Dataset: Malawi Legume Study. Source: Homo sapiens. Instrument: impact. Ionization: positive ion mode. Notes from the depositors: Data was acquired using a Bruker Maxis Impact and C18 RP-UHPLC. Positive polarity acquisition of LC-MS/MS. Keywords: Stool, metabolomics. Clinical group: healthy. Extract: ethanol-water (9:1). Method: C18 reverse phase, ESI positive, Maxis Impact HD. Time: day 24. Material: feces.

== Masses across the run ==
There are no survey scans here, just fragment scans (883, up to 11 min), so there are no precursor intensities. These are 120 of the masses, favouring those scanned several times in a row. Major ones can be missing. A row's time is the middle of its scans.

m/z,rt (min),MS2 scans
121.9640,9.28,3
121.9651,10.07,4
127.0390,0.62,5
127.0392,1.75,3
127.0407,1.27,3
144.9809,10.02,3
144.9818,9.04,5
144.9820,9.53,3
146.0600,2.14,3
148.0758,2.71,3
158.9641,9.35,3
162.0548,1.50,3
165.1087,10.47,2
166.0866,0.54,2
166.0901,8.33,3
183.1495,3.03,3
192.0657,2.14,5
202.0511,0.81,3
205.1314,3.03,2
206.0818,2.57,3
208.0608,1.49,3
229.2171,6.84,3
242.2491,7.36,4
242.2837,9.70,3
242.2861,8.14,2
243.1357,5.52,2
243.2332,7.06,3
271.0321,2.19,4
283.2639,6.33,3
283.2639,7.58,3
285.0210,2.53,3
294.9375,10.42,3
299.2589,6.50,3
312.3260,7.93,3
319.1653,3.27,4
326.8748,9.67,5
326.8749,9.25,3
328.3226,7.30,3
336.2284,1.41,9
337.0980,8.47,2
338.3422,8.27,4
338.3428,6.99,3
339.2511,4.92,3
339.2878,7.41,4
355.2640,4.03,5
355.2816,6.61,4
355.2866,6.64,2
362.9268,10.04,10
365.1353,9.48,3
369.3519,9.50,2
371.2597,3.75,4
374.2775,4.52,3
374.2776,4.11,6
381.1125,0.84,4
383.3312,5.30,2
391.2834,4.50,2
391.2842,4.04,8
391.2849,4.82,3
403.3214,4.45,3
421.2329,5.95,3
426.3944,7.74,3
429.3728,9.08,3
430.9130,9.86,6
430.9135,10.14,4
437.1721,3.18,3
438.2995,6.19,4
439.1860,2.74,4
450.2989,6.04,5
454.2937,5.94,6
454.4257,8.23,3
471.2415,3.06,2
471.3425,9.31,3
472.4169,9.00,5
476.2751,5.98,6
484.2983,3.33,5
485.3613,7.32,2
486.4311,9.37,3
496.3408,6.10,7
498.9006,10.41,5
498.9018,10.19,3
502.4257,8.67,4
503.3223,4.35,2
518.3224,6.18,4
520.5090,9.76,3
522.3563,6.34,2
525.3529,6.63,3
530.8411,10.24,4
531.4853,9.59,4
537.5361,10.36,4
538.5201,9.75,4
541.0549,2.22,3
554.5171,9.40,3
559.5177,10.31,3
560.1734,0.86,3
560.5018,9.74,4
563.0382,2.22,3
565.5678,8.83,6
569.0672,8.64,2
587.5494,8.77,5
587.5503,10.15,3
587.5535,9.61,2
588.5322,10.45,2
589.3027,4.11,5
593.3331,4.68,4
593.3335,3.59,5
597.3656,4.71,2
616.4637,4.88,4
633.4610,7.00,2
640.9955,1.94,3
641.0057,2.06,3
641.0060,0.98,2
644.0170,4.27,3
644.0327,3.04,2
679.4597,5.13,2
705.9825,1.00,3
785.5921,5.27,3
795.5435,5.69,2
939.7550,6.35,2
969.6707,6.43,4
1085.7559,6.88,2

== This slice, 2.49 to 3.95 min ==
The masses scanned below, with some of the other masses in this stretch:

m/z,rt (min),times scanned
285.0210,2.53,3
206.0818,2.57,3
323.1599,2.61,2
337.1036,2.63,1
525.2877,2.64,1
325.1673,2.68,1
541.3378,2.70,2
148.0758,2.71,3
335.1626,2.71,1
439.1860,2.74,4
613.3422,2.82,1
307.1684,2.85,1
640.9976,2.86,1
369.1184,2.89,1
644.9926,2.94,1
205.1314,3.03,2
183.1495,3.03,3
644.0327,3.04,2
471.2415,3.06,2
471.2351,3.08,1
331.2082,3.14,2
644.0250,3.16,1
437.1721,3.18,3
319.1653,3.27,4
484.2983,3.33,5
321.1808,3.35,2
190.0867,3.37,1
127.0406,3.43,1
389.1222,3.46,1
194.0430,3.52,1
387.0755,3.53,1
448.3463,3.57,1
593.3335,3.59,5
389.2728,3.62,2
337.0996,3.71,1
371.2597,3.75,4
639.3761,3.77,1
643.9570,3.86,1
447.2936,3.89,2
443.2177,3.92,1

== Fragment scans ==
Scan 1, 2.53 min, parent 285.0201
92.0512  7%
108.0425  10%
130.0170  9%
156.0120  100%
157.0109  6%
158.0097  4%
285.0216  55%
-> [M+H]+ of C10H9ClN4O2S; best candidate, uncertain: Sulfachloropyridazine, Nc1ccc(S(=O)(=O)Nc2ccc(Cl)nn2)cc1. A better scan would help confirm this.
Ranked candidates for C10H9ClN4O2S [M+H]+:
  Sulfachloropyridazine, Nc1ccc(S(=O)(=O)Nc2ccc(Cl)nn2)cc1: 54%
  Sulfaclozine, Nc1ccc(S(=O)(=O)Nc2cncc(Cl)n2)cc1: 33%
  sulfachlorpyrazine, Nc1ccc(S(=O)(=O)Nc2cnc(Cl)cn2)cc1: 3%
  not listed: 10%

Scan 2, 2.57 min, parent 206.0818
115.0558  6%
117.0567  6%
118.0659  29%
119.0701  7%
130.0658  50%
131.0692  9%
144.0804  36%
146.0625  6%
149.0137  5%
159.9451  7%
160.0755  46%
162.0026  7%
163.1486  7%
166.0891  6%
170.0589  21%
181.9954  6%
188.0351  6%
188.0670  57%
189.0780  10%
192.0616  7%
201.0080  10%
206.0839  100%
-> Mass differences fit CH2O2 to 160.0755. By mass alone: 144.0804 C10H10N+, 130.0658 C9H8N+, 118.0659 C8H8N+.

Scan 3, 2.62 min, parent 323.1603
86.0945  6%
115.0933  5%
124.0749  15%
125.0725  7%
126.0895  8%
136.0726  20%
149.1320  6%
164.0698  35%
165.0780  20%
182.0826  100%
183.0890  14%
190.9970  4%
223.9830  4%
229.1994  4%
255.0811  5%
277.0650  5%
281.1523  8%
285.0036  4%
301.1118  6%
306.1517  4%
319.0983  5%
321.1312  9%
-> Fragment formulas: 182.0826 C9H12NO3+, 164.0698 C9H10NO2+, 124.0749 C7H10NO+. Tentative composition C16H23N2O5+.

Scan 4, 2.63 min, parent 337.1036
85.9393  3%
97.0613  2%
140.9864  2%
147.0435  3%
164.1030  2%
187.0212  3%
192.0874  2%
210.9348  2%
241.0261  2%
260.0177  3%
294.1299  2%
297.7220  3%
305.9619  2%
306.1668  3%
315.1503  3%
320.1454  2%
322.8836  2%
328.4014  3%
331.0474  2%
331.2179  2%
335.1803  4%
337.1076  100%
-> The ion is C18H18NaO5+. Another ion of the same compound would help confirm this.

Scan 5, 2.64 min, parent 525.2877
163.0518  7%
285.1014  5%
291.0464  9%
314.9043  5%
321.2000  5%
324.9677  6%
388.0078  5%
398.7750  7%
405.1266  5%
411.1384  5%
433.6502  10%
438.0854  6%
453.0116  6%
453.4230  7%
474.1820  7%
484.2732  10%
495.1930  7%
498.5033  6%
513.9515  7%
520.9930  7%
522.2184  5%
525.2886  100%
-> Tentative composition C22H46NaO12+. Another ion of the same compound would help confirm this.

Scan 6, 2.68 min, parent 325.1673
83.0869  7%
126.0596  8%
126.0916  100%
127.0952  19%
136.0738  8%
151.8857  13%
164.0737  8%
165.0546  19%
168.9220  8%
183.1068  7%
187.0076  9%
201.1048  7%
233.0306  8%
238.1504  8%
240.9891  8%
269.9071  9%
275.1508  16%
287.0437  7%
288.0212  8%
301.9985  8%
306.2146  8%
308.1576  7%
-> By mass alone: 83.0869 C6H11+.

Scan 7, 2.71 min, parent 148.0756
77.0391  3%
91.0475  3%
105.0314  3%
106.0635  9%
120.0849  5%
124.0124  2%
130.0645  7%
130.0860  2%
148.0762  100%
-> Tentative composition C9H10NO+. A better scan would help confirm this.

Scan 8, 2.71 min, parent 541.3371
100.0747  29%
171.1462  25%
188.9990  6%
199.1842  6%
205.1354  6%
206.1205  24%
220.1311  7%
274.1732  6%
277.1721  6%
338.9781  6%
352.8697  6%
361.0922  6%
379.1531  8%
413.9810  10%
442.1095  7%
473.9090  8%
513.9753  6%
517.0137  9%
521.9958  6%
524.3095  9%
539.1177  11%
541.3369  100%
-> Tentative composition C30H45N4O5+. A better scan would help confirm this.

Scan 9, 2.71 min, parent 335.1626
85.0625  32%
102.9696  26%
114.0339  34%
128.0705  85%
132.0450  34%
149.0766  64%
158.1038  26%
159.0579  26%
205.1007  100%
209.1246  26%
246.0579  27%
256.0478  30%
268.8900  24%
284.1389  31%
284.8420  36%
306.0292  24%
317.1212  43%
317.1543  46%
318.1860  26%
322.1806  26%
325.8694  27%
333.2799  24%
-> Tentative composition C17H23N2O5+. A better scan would help confirm this. Much of the strong signal is not assigned to this ion.

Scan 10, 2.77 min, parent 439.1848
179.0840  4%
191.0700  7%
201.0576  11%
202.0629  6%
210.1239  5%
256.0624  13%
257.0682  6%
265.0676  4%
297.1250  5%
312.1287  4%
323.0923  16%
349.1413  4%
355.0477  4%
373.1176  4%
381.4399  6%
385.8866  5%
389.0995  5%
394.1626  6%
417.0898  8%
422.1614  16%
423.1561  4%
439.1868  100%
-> Tentative composition C24H27N2O6+. A better scan would help confirm this.

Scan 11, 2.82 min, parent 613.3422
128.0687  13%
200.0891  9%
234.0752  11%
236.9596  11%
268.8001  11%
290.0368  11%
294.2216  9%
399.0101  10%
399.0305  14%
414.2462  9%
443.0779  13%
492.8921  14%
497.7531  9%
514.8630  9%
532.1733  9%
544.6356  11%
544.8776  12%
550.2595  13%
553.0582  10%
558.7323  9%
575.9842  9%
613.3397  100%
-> The ion is C26H54NaO14+. Another ion of the same compound would help confirm this.

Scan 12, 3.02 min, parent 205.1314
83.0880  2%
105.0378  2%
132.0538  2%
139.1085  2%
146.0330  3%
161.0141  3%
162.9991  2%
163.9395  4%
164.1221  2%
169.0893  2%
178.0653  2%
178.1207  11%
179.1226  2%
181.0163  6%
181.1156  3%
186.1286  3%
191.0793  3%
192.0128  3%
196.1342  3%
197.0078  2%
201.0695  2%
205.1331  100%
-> The ion is C10H18N2NaO+. A better scan would help confirm this.

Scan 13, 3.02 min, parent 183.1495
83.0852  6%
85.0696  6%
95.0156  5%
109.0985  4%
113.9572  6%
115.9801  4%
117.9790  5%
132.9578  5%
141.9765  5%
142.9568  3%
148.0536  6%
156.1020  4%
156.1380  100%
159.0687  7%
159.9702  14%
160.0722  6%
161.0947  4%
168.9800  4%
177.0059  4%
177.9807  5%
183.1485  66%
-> Ion C10H19N2O+, likely [M+H]+ of C10H18N2O; structure open. A better scan would help confirm this.

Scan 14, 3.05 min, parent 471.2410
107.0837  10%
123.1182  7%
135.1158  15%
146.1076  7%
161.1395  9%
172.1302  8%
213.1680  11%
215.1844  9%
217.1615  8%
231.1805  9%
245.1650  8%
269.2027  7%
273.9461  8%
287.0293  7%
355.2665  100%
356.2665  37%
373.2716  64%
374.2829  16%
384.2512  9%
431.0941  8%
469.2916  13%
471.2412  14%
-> Tentative composition C24H39O7S+.

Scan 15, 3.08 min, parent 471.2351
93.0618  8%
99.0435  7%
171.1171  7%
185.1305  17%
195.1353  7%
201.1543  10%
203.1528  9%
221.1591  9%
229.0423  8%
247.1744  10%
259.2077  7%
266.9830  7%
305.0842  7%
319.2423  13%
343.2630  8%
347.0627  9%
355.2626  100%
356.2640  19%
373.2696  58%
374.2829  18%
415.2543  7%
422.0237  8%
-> By mass alone: 171.1171 C13H15+.

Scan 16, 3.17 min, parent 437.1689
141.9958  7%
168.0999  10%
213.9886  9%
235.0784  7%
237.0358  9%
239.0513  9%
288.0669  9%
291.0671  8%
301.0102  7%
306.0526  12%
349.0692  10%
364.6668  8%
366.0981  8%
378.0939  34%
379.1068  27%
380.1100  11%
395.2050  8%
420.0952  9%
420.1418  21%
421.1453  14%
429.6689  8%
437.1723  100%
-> Tentative composition C24H25N2O6+. A better scan would help confirm this.

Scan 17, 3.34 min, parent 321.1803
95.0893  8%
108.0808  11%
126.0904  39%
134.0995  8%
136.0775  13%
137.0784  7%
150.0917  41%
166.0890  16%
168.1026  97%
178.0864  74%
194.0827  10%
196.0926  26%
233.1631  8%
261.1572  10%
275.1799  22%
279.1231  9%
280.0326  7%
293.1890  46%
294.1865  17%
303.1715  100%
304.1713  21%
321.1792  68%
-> Fragments: 303.1715 C17H23N2O3+, 178.0864 C10H12NO2+, 168.1026 C9H14NO2+, 150.0917 C9H12NO+, 126.0904 C7H12NO+, 108.0808 C7H10N+. Ion C17H25N2O4+, likely [M+H]+ of C17H24N2O4; structure open.

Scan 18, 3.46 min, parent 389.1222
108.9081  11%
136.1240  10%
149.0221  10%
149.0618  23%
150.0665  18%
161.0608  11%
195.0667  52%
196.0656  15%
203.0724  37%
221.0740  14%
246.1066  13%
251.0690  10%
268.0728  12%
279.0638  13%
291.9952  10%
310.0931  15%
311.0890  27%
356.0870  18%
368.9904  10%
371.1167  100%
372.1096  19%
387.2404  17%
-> Tentative composition C20H21O8+. A better scan would help confirm this.

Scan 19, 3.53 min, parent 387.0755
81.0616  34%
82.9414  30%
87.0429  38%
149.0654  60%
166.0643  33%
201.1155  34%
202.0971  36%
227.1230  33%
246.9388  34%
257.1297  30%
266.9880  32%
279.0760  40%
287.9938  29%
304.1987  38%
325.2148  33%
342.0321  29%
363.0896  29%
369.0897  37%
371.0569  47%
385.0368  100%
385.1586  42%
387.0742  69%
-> By mass alone: 87.0429 C4H7O2+.

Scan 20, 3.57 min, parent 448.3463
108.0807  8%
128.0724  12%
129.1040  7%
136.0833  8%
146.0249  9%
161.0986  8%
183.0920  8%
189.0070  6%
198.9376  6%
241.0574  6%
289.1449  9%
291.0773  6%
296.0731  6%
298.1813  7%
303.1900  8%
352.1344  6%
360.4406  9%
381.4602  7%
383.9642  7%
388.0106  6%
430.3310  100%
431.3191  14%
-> Tentative composition C27H46NO4+. A better scan would help confirm this.

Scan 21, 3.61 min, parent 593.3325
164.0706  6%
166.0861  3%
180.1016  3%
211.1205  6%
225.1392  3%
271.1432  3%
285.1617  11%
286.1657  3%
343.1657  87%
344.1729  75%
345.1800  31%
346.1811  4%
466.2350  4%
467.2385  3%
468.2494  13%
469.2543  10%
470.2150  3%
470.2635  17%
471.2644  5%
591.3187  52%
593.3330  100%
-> Ion C33H45N4O6+, likely [M+H]+ of C33H44N4O6; structure open.
Ranked candidates for C33H44N4O6 [M+H]+:
  CCC1=C(C)C(=O)NC1CC1=NC(=Cc2[nH]c(CC3NC(=O)C(CC)C3C)c(C)c2CCC(=O)O)C(CCC(=O)O)=C1C (in silico): 12%
  CCC=C(C)C(Cc1[nH]c(C=C2N=C(CC3NC(=O)C(C)=C3CC)C(C)=C2CCC(=O)O)c(CCC(=O)O)c1C)NC=O: 4%
  not listed: 84%

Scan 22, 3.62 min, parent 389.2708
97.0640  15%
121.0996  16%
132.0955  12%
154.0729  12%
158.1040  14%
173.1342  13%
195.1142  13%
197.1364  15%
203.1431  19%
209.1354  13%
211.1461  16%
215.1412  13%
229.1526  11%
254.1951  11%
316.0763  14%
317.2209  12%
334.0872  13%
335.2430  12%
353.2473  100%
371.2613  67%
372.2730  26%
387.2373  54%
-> Tentative composition C24H37O4+.

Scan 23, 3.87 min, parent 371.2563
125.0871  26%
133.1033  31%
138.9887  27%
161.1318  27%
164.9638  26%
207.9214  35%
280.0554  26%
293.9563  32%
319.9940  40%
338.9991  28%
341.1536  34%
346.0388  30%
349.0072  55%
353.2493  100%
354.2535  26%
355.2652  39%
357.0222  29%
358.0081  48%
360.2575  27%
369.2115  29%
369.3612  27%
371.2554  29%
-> The ion is C24H35O3+. A better scan would help confirm this. Much of the strong signal is not assigned to this ion.

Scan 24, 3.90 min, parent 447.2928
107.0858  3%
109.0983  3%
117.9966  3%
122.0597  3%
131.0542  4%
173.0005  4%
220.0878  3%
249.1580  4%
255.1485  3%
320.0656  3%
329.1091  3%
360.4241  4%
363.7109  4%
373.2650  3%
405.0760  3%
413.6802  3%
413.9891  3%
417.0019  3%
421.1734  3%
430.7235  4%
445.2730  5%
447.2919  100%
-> Tentative composition C21H44NaO8+. Another ion of the same compound would help confirm this.

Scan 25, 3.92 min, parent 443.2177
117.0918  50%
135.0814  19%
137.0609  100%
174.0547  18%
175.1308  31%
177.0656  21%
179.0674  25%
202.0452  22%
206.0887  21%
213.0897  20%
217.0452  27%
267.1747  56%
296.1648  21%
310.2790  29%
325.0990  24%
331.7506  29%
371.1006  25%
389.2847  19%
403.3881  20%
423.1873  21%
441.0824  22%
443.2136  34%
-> By mass alone: 135.0814 C9H11O+, 117.0918 C6H13O2+.

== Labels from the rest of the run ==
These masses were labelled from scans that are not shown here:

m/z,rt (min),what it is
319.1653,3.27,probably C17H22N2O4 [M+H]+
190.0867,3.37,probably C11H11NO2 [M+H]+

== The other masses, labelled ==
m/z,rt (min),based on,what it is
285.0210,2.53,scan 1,"tentatively Sulfachloropyridazine, C10H9ClN4O2S [M+H]+, often an added standard"
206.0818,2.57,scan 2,unknown
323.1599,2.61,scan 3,tentatively C16H23N2O5+
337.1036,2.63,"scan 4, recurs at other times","probably C18H18NaO5+ (perhaps background, or a peak's tail)"
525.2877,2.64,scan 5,tentatively C22H46NaO12+
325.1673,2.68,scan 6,unknown
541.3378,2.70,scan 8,tentatively C30H45N4O5+
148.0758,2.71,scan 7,tentatively C9H10NO+
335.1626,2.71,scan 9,tentatively C17H23N2O5+ (the spectrum may be mixed)
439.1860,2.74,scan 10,tentatively C24H27N2O6+
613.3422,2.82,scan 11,probably C26H54NaO14+
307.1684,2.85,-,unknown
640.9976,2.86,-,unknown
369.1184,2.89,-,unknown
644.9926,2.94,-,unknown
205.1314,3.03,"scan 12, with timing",probably [M+Na]+ of the molecule that gives 183.1495 (C10H18N2O)
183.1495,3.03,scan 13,probably C10H18N2O [M+H]+
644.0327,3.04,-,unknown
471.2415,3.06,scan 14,tentatively C24H39O7S+
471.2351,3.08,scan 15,unknown
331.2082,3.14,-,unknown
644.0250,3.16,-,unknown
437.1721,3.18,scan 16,tentatively C24H25N2O6+
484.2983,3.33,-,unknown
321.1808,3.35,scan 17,probably C17H24N2O4 [M+H]+
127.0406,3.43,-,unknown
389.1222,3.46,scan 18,tentatively C20H21O8+
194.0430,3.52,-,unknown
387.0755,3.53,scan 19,unknown
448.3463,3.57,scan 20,tentatively C27H46NO4+
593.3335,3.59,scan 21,probably C33H44N4O6 [M+H]+
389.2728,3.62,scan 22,tentatively C24H37O4+
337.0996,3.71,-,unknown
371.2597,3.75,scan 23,probably C24H35O3+ (the spectrum may be mixed)
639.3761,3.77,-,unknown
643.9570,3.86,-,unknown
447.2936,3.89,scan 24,tentatively C21H44NaO8+
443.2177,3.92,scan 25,unknown

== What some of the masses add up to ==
- At 3.03 min, 2 masses probably come from one molecule, C10H18N2O: 183.1495 [M+H]+ and 205.1314 [M+Na]+.